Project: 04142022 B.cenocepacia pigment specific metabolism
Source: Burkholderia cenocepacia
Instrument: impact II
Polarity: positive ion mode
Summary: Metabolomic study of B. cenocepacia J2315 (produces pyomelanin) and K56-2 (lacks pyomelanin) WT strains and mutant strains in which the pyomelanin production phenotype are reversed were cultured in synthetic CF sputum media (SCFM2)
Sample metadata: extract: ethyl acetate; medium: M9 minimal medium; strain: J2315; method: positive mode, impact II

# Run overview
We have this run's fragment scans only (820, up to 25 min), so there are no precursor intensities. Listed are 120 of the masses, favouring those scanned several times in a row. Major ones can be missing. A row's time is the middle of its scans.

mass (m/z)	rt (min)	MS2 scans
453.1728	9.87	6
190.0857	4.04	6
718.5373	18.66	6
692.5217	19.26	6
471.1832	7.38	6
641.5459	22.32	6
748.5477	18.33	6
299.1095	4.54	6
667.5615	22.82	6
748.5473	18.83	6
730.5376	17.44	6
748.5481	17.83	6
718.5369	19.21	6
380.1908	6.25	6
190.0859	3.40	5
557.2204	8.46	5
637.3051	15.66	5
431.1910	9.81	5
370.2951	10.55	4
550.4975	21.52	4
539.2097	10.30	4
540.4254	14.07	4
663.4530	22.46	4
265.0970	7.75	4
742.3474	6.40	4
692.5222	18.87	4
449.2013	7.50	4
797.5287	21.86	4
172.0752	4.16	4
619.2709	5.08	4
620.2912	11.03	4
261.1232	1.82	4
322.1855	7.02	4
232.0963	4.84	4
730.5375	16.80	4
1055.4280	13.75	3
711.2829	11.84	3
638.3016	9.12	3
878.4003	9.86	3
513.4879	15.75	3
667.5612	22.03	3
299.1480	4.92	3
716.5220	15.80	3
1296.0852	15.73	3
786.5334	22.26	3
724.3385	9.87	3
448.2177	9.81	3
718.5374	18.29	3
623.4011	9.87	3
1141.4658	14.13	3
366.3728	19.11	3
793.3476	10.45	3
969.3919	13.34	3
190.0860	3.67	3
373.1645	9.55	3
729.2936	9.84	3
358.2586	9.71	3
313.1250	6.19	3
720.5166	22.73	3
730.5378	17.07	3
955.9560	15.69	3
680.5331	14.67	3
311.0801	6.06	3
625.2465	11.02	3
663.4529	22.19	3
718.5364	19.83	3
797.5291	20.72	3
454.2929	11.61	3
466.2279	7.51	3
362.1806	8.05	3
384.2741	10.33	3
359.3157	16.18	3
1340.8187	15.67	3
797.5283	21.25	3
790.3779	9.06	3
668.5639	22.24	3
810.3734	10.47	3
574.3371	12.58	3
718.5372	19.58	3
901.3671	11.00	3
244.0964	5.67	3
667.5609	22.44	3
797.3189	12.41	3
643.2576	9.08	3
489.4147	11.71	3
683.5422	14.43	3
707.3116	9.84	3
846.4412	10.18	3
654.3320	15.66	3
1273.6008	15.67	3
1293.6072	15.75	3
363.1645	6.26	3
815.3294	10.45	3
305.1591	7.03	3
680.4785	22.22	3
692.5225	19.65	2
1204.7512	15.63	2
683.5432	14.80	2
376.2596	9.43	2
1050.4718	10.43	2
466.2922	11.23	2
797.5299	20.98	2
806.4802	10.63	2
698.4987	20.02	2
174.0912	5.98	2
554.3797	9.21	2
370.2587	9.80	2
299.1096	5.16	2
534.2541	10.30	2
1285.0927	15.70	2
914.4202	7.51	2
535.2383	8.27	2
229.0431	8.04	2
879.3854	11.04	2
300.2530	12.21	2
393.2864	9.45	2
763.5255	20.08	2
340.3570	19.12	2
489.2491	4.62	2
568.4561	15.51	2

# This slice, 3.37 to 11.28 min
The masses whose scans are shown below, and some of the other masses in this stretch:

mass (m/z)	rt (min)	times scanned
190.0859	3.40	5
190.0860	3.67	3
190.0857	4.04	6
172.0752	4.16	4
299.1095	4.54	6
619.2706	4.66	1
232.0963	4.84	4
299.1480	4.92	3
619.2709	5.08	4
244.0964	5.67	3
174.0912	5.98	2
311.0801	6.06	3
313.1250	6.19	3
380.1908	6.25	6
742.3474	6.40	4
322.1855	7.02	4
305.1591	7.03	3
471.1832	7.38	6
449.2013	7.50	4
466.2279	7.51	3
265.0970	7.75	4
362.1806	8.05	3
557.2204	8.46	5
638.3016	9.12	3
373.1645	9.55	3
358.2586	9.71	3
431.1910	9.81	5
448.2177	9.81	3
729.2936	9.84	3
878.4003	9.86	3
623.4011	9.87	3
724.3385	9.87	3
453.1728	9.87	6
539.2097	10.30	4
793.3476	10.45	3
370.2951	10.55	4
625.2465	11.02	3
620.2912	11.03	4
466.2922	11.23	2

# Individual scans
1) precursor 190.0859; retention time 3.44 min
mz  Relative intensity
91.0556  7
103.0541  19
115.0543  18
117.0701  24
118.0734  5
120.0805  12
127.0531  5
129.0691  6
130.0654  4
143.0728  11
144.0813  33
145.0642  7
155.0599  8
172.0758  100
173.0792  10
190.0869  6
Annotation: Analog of Dereplicator Identification - Pediculine (CC1C=C(CO)c2ccncc21); mass difference +27.9949, +CO. That gives C11H11NO2 ([M+H]+). The formula is firmer than the structure.
Peak assignments: m/z 103.0541 C8H7+ (loss of C3H5NO2); m/z 115.0543 C9H7+ (loss of C2H5NO2); m/z 117.0701 C9H9+ (loss of C2H3NO2); m/z 120.0805 C8H10N+ (loss of C3H2O2); m/z 130.0654 C9H8N+ (loss of C2H4O2); m/z 143.0728 C10H9N+•; m/z 144.0813 C10H10N+ (loss of CH2O2); m/z 145.0642 C10H9O+ (loss of CH3NO); m/z 172.0758 C11H10NO+ (loss of H2O); m/z 190.0869 precursor

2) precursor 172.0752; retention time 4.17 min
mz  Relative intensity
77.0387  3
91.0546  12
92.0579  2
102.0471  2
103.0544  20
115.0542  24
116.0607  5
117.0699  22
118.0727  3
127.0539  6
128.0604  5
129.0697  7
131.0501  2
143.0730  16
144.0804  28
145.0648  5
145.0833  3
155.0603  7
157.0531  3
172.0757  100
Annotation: The ion is C11H10NO+. (p = 1.00).
Peak assignments: m/z 77.0387 C6H5+ (loss of C5H5NO); m/z 91.0546 C7H7+ (loss of C4H3NO); m/z 103.0544 C8H7+ (loss of C3H3NO); m/z 115.0542 C9H7+ (loss of C2H3NO); m/z 117.0699 C9H9+ (loss of C2HNO); m/z 127.0539 C10H7+ (loss of CH3NO); m/z 129.0697 C10H9+ (loss of HNCO); m/z 131.0501 C9H7O+ (loss of C2H3N); m/z 143.0730 C10H9N+•; m/z 144.0804 C10H10N+ (loss of CO); m/z 145.0648 C10H9O+ (loss of HCN); m/z 172.0757 precursor

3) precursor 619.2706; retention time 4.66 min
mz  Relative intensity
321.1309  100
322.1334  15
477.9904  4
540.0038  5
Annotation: The ion is C30H44NaO12+. (p = 0.91).
Peak assignments: m/z 321.1309 C15H22NaO6+

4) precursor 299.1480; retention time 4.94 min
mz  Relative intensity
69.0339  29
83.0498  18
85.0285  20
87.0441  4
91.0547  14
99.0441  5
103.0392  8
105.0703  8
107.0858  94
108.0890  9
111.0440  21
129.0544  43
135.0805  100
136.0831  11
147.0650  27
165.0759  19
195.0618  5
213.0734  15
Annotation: Ion C15H23O6+, likely [M+H]+ of C15H22O6; structure open. (p = 0.96).
Peak assignments: m/z 69.0339 C4H5O+; m/z 83.0498 C5H7O+; m/z 85.0285 C4H5O2+; m/z 87.0441 C4H7O2+; m/z 91.0547 C7H7+; m/z 99.0441 C5H7O2+; m/z 103.0392 C4H7O3+; m/z 105.0703 C8H9+; m/z 107.0858 C8H11+; m/z 111.0440 C6H7O2+; m/z 129.0544 C6H9O3+; m/z 135.0805 C9H11O+; m/z 147.0650 C6H11O4+; m/z 165.0759 C6H13O5+
Chance of each structure for C15H22O6 [M+H]+: Cc1ccc(C2OCC(O)C(C(O)C(O)CO)O2)cc1C, p=0.14; Cc1ccc(C2OC(CO)C(O)C(C(O)CO)O2)cc1C, p=0.11; Cc1ccc(C2OCC(O)C(C(O)C(O)CO)O2)c(C)c1, p=0.05; something else, p=0.70

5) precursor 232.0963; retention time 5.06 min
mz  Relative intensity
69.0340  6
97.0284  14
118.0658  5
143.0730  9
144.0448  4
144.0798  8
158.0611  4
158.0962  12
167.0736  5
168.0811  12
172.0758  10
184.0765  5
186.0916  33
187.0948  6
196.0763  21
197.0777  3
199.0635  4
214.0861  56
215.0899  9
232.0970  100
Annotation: Ion C13H14NO3+, likely [M+H]+ of C13H13NO3; structure open. (p = 0.86).
Peak assignments: m/z 69.0340 C4H5O+; m/z 97.0284 C5H5O2+; m/z 118.0658 C8H8N+; m/z 143.0730 C10H9N+•; m/z 144.0448 C9H6NO+ (loss of C4H8O2); m/z 158.0611 C10H8NO+ (loss of C3H6O2); m/z 158.0962 C11H12N+ (loss of C2H2O3); m/z 168.0811 C12H10N+ (loss of CH2O2 + H2O); m/z 172.0758 C11H10NO+ (loss of C2H4O2); m/z 184.0765 C12H10NO+ (loss of CH4O2); m/z 186.0916 C12H12NO+ (loss of CH2O2); m/z 196.0763 C13H10NO+ (loss of 2 H2O); m/z 214.0861 C13H12NO2+ (loss of H2O); m/z 232.0970 precursor

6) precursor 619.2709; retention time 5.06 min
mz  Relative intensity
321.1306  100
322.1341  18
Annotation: The ion is C30H44NaO12+. (p = 0.91).
Peak assignments: m/z 321.1306 C15H22NaO6+

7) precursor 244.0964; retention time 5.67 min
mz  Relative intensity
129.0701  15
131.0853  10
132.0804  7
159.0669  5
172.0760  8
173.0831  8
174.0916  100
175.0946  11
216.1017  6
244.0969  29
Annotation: The ion is C14H14NO3+. (p = 0.99).
Peak assignments: m/z 129.0701 C10H9+; m/z 131.0853 C10H11+; m/z 132.0804 C9H10N+; m/z 172.0760 C11H10NO+ (loss of C3H4O2); m/z 174.0916 C11H12NO+ (loss of C3H2O2); m/z 216.1017 C13H14NO2+ (loss of CO); m/z 244.0969 precursor

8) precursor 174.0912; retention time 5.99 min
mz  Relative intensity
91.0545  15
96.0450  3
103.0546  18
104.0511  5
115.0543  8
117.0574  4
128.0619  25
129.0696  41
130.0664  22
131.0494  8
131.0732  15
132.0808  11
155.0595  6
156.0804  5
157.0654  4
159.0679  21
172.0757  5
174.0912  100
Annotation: The ion is C11H12NO+. (p = 1.00).
Peak assignments: m/z 91.0545 C7H7+ (loss of C4H5NO); m/z 96.0450 C5H6NO+ (loss of C6H6); m/z 103.0546 C8H7+ (loss of C3H5NO); m/z 115.0543 C9H7+ (loss of C2H5NO); m/z 117.0574 C8H7N+•; m/z 128.0619 C10H8+•; m/z 129.0696 C10H9+ (loss of CH3NO); m/z 130.0664 C9H8N+ (loss of C2H4O); m/z 131.0494 C9H7O+ (loss of C2H5N); m/z 131.0732 C9H9N+•; m/z 132.0808 C9H10N+ (loss of C2H2O); m/z 156.0804 C11H10N+ (loss of H2O); m/z 157.0654 C11H9O+ (loss of NH3); m/z 159.0679 C10H9NO+•; m/z 174.0912 precursor

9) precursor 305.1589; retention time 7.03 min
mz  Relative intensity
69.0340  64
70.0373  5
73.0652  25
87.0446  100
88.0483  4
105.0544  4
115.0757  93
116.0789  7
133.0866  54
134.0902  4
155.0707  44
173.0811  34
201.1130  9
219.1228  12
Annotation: Tentatively CCOC(=O)CC(C)OC(=O)CC(C)OC(=O)CC(C)O (C14H24O7, [M+H]+). (p = 0.64).
Peak assignments: m/z 69.0340 C4H5O+; m/z 73.0652 C4H9O+; m/z 87.0446 C4H7O2+; m/z 105.0544 C4H9O3+; m/z 115.0757 C6H11O2+; m/z 133.0866 C6H13O3+; m/z 155.0707 C8H11O3+; m/z 173.0811 C8H13O4+; m/z 201.1130 C10H17O4+; m/z 219.1228 C10H19O5+ (loss of C4H6O2)
Chance of each structure for C14H24O7 [M+H]+: CCOC(=O)CC(C)OC(=O)CC(C)OC(=O)CC(C)O, p=0.64; something else, p=0.36

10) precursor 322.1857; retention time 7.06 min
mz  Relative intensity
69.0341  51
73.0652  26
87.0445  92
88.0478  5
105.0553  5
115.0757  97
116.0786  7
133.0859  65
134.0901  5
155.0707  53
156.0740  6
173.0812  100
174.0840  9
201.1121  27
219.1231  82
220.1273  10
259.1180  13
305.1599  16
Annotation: Comes out with scan 9, and the two masses fit one molecule, C14H24O7, as [M+H]+ there and [M+NH4]+ here. The ion is then C14H28NO7+.
Peak assignments: m/z 69.0341 C4H5O+; m/z 73.0652 C4H9O+; m/z 87.0445 C4H7O2+; m/z 105.0553 C4H9O3+; m/z 115.0757 C6H11O2+; m/z 133.0859 C6H13O3+; m/z 155.0707 C8H11O3+; m/z 173.0812 C8H13O4+; m/z 201.1121 C10H17O4+; m/z 219.1231 C10H19O5+; m/z 259.1180 C12H19O6+; m/z 305.1599 C14H25O7+ (loss of NH3)

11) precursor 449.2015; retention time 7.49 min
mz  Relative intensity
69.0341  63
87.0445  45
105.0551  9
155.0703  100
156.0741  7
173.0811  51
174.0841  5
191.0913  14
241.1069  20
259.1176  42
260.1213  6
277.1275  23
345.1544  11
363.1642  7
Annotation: Ion C20H33O11+, likely [M+H]+ of C20H32O11; structure open. (p = 0.95). Class: Carboxylic acids and derivatives.
Peak assignments: m/z 69.0341 C4H5O+; m/z 87.0445 C4H7O2+; m/z 105.0551 C4H9O3+; m/z 155.0703 C8H11O3+; m/z 173.0811 C8H13O4+; m/z 191.0913 C8H15O5+; m/z 241.1069 C12H17O5+; m/z 259.1176 C12H19O6+; m/z 277.1275 C12H21O7+; m/z 345.1544 C16H25O8+; m/z 363.1642 C16H27O9+ (loss of C4H6O2)
Chance of each structure: CC(O)CC(=O)OC(C)CC(=O)OC(C)CC(=O)OC(C)CC(=O)OC(C)CC(=O)O as [M+H]+, p=0.51; CC(O)CC(=O)OC(C)CC(=O)OCC(OC(=O)CC(C)OC(=O)CC(C)O)C(O)CO as [M+H-H2O]+, p=0.06; CC(O)CC(=O)OC(C)CC(=O)OCC(O)C(O)COC(=O)CC(C)OC(=O)CC(C)O as [M+H-H2O]+, p=0.05; CC(O)CC(=O)OC(C)CC(=O)OC(CO)C(CO)OC(=O)CC(C)OC(=O)CC(C)O as [M+H-H2O]+, p=0.05; CC(O)CC(=O)OCC(OC(=O)CC(C)O)C(COC(=O)CC(C)O)OC(=O)CC(C)O as [M+H-H2O]+, p=0.04; something else, p=0.29

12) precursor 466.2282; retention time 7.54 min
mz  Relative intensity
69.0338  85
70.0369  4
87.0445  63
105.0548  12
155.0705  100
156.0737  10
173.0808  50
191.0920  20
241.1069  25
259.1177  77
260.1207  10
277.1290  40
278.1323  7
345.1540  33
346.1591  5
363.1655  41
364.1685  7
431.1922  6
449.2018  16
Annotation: Comes out with scan 11, and together they fit one molecule, C20H32O11, as [M+H]+ there and [M+NH4]+ here. [M+NH4]+ of C20H32O11, probably CC(O)CC(=O)OC(C)CC(=O)OC(C)CC(=O)OC(C)CC(=O)OC(C)CC(=O)O. (p = 0.71). Class: Carboxylic acids and derivatives.
Peak assignments: m/z 69.0338 C4H5O+; m/z 87.0445 C4H7O2+; m/z 105.0548 C4H9O3+; m/z 155.0705 C8H11O3+; m/z 173.0808 C8H13O4+; m/z 191.0920 C8H15O5+; m/z 241.1069 C12H17O5+; m/z 259.1177 C12H19O6+; m/z 277.1290 C12H21O7+; m/z 345.1540 C16H25O8+; m/z 363.1655 C16H27O9+; m/z 431.1922 C20H31O10+ (loss of H2O + NH3); m/z 449.2018 C20H33O11+ (loss of NH3)
Chance of each structure for C20H32O11 [M+NH4]+: CC(O)CC(=O)OC(C)CC(=O)OC(C)CC(=O)OC(C)CC(=O)OC(C)CC(=O)O, p=0.71; something else, p=0.29

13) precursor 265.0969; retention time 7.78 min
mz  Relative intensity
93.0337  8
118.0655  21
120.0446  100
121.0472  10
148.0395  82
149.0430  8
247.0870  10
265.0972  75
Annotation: Ion C16H13N2O2+, likely [M+H]+ of C16H12N2O2; structure open. (p = 0.99).
Peak assignments: m/z 93.0337 C6H5O+; m/z 118.0655 C8H8N+; m/z 120.0446 C7H6NO+; m/z 148.0395 C8H6NO2+; m/z 247.0870 C16H11N2O+ (loss of H2O); m/z 265.0972 precursor
Chance of each structure for C16H12N2O2 [M+H]+: O=C1Nc2ccccc2C(=O)N2c3ccccc3CC12, p=0.45; 2-hydroxy-2-(1H-indol-3-yl)-1H-indol-3-one, O=C1c2ccccc2NC1(O)c1c[nH]c2ccccc12, p=0.04; something else, p=0.51

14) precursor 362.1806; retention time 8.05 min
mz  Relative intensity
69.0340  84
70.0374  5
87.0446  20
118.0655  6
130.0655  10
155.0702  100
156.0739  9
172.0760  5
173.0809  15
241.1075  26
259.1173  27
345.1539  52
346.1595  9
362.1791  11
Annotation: Ion C16H28NO8+, likely [M+NH4]+ of C16H24O8; structure open. (p = 0.98).
Peak assignments: m/z 69.0340 C4H5O+; m/z 87.0446 C4H7O2+; m/z 155.0702 C8H11O3+; m/z 172.0760 C11H10NO+; m/z 173.0809 C8H13O4+; m/z 241.1075 C12H17O5+; m/z 259.1173 C12H19O6+; m/z 345.1539 C16H25O8+ (loss of NH3); m/z 362.1791 precursor
Chance of each structure for C16H24O8 [M+NH4]+: CC1CC(=O)OC(C)CC(=O)OC(C)CC(=O)OC(C)CC(=O)O1, p=0.45; something else, p=0.55

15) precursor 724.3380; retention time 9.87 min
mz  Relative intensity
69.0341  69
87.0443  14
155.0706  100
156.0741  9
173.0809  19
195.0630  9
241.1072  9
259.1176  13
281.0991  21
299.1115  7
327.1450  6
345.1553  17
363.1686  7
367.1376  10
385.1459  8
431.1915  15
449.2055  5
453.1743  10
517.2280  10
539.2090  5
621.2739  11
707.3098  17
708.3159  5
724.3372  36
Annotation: Ion C32H54NO17+, likely [M+NH4]+ of C32H50O17; structure open. (p = 0.98). Class: Carboxylic acids and derivatives.
Peak assignments: m/z 69.0341 C4H5O+; m/z 87.0443 C4H7O2+; m/z 155.0706 C8H11O3+; m/z 173.0809 C8H13O4+; m/z 241.1072 C12H17O5+; m/z 259.1176 C12H19O6+; m/z 299.1115 C14H19O7+; m/z 327.1450 C16H23O7+; m/z 345.1553 C16H25O8+; m/z 367.1376 C18H23O8+; m/z 385.1459 C25H21O4+; m/z 431.1915 C20H31O10+; m/z 449.2055 C20H33O11+; m/z 517.2280 C24H37O12+; m/z 621.2739 C28H45O15+; m/z 707.3098 C32H51O17+ (loss of NH3); m/z 724.3372 precursor
Chance of each structure for C32H50O17 [M+NH4]+: CC(O)CC(=O)OC(C)CC(=O)OC(C)CC(=O)OC(C)CC(=O)OC(C)CC(=O)OC(C)CC(=O)OC(C)CC(=O)OC(C)CC(=O)O (in silico), p=0.22; something else, p=0.78

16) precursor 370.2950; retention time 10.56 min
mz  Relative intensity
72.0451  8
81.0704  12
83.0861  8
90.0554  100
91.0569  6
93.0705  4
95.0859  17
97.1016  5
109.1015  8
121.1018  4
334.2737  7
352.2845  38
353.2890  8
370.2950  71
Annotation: The ion is C21H40NO4+. (p = 1.00).
Peak assignments: m/z 72.0451 C3H6NO+; m/z 81.0704 C6H9+; m/z 83.0861 C6H11+; m/z 90.0554 C3H8NO2+; m/z 93.0705 C7H9+; m/z 95.0859 C7H11+; m/z 97.1016 C7H13+; m/z 109.1015 C8H13+; m/z 121.1018 C9H13+; m/z 334.2737 C21H36NO2+ (loss of 2 H2O); m/z 352.2845 C21H38NO3+ (loss of H2O); m/z 370.2950 precursor

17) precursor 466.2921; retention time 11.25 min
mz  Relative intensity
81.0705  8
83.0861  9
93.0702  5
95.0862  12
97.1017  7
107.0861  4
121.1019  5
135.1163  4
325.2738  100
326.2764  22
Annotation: Lipid: LPE 17:1 (C22H44NO7P, [M+H]+).
Peak assignments: m/z 81.0705 C6H9+; m/z 83.0861 C6H11+; m/z 93.0702 C7H9+; m/z 95.0862 C7H11+; m/z 97.1017 C7H13+; m/z 107.0861 C8H11+; m/z 121.1019 C9H13+; m/z 135.1163 C10H15+; m/z 325.2738 C20H37O3+

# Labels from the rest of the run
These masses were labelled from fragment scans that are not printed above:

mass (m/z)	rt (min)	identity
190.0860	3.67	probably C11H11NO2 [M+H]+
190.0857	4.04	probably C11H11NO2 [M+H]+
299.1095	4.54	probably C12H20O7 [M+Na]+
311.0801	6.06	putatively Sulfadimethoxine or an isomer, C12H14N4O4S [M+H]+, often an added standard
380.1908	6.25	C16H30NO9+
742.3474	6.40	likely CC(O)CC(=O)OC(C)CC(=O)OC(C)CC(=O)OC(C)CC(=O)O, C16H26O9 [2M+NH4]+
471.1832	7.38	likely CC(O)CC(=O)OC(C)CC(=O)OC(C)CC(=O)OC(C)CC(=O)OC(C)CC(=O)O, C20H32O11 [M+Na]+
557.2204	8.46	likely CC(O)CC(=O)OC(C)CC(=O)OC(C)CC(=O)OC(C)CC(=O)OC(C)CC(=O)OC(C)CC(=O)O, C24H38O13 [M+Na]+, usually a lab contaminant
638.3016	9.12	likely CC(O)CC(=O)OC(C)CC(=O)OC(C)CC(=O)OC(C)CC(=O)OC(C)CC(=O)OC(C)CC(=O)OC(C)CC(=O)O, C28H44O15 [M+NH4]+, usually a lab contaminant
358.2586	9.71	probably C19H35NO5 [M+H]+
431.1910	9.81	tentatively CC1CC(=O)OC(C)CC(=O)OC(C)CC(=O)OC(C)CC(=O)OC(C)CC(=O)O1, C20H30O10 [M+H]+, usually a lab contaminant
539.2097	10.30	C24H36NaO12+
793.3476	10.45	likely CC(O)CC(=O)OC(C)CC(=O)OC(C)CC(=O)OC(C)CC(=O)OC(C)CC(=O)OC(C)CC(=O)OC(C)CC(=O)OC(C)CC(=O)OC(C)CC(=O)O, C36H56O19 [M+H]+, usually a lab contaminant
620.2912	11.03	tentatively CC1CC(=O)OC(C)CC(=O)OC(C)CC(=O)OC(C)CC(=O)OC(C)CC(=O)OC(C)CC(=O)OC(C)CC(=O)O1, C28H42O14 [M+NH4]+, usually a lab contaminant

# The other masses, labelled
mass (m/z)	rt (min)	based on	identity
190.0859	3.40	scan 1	probably C11H11NO2 [M+H]+
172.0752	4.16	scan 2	C11H10NO+
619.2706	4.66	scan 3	C30H44NaO12+
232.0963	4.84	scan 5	probably C13H13NO3 [M+H]+
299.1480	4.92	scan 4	probably C15H22O6 [M+H]+
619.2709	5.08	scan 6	C30H44NaO12+
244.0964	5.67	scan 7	C14H14NO3+
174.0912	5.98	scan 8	C11H12NO+
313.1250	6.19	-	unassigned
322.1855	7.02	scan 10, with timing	probably [M+NH4]+ of the molecule that gives 305.1591 (tentatively CCOC(=O)CC(C)OC(=O)CC(C)OC(=O)CC(C)O), usually a lab contaminant
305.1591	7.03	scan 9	tentatively CCOC(=O)CC(C)OC(=O)CC(C)OC(=O)CC(C)O, C14H24O7 [M+H]+, usually a lab contaminant
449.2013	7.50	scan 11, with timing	probably [M+H]+ of the molecule that gives 466.2279 (C20H32O11)
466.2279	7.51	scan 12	likely CC(O)CC(=O)OC(C)CC(=O)OC(C)CC(=O)OC(C)CC(=O)OC(C)CC(=O)O, C20H32O11 [M+NH4]+
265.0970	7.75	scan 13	probably C16H12N2O2 [M+H]+
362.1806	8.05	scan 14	probably C16H24O8 [M+NH4]+
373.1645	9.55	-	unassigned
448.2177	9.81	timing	probably [M+NH4]+ of the molecule that gives 431.1910 (C20H30O10), usually a lab contaminant
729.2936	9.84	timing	probably [M+Na]+ of the molecule that gives 724.3385 (C32H50O17)
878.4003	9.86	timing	probably [2M+NH4]+ of the molecule that gives 431.1910 (C20H30O10), usually a lab contaminant
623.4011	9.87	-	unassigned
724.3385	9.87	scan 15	probably C32H50O17 [M+NH4]+
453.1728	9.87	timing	probably [M+Na]+ of the molecule that gives 431.1910 (C20H30O10), usually a lab contaminant
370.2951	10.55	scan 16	C21H40NO4+
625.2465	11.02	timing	probably [M+Na]+ of the molecule that gives 620.2912 (C28H42O14), usually a lab contaminant
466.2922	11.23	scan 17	LPE 17:1, C22H44NO7P [M+H]+

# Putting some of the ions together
- At 7.03 min, 2 masses probably come from one molecule, tentatively CCOC(=O)CC(C)OC(=O)CC(C)OC(=O)CC(C)O (C14H24O7), usually a lab contaminant: 305.1591 [M+H]+ and 322.1855 [M+NH4]+.
- At 7.51 min, 2 masses probably come from one molecule, likely CC(O)CC(=O)OC(C)CC(=O)OC(C)CC(=O)OC(C)CC(=O)OC(C)CC(=O)O (C20H32O11): 466.2279 [M+NH4]+ and 449.2013 [M+H]+.
- At 9.81 min, 4 masses probably come from one molecule, tentatively CC1CC(=O)OC(C)CC(=O)OC(C)CC(=O)OC(C)CC(=O)OC(C)CC(=O)O1 (C20H30O10), usually a lab contaminant: 431.1910 [M+H]+, 453.1728 [M+Na]+, 448.2177 [M+NH4]+ and 878.4003 [2M+NH4]+.
- At 9.87 min, 2 masses probably come from one molecule, C32H50O17: 724.3385 [M+NH4]+ and 729.2936 [M+Na]+.
- At 11.03 min, 2 masses probably come from one molecule, tentatively CC1CC(=O)OC(C)CC(=O)OC(C)CC(=O)OC(C)CC(=O)OC(C)CC(=O)OC(C)CC(=O)OC(C)CC(=O)O1 (C28H42O14), usually a lab contaminant: 620.2912 [M+NH4]+ and 625.2465 [M+Na]+.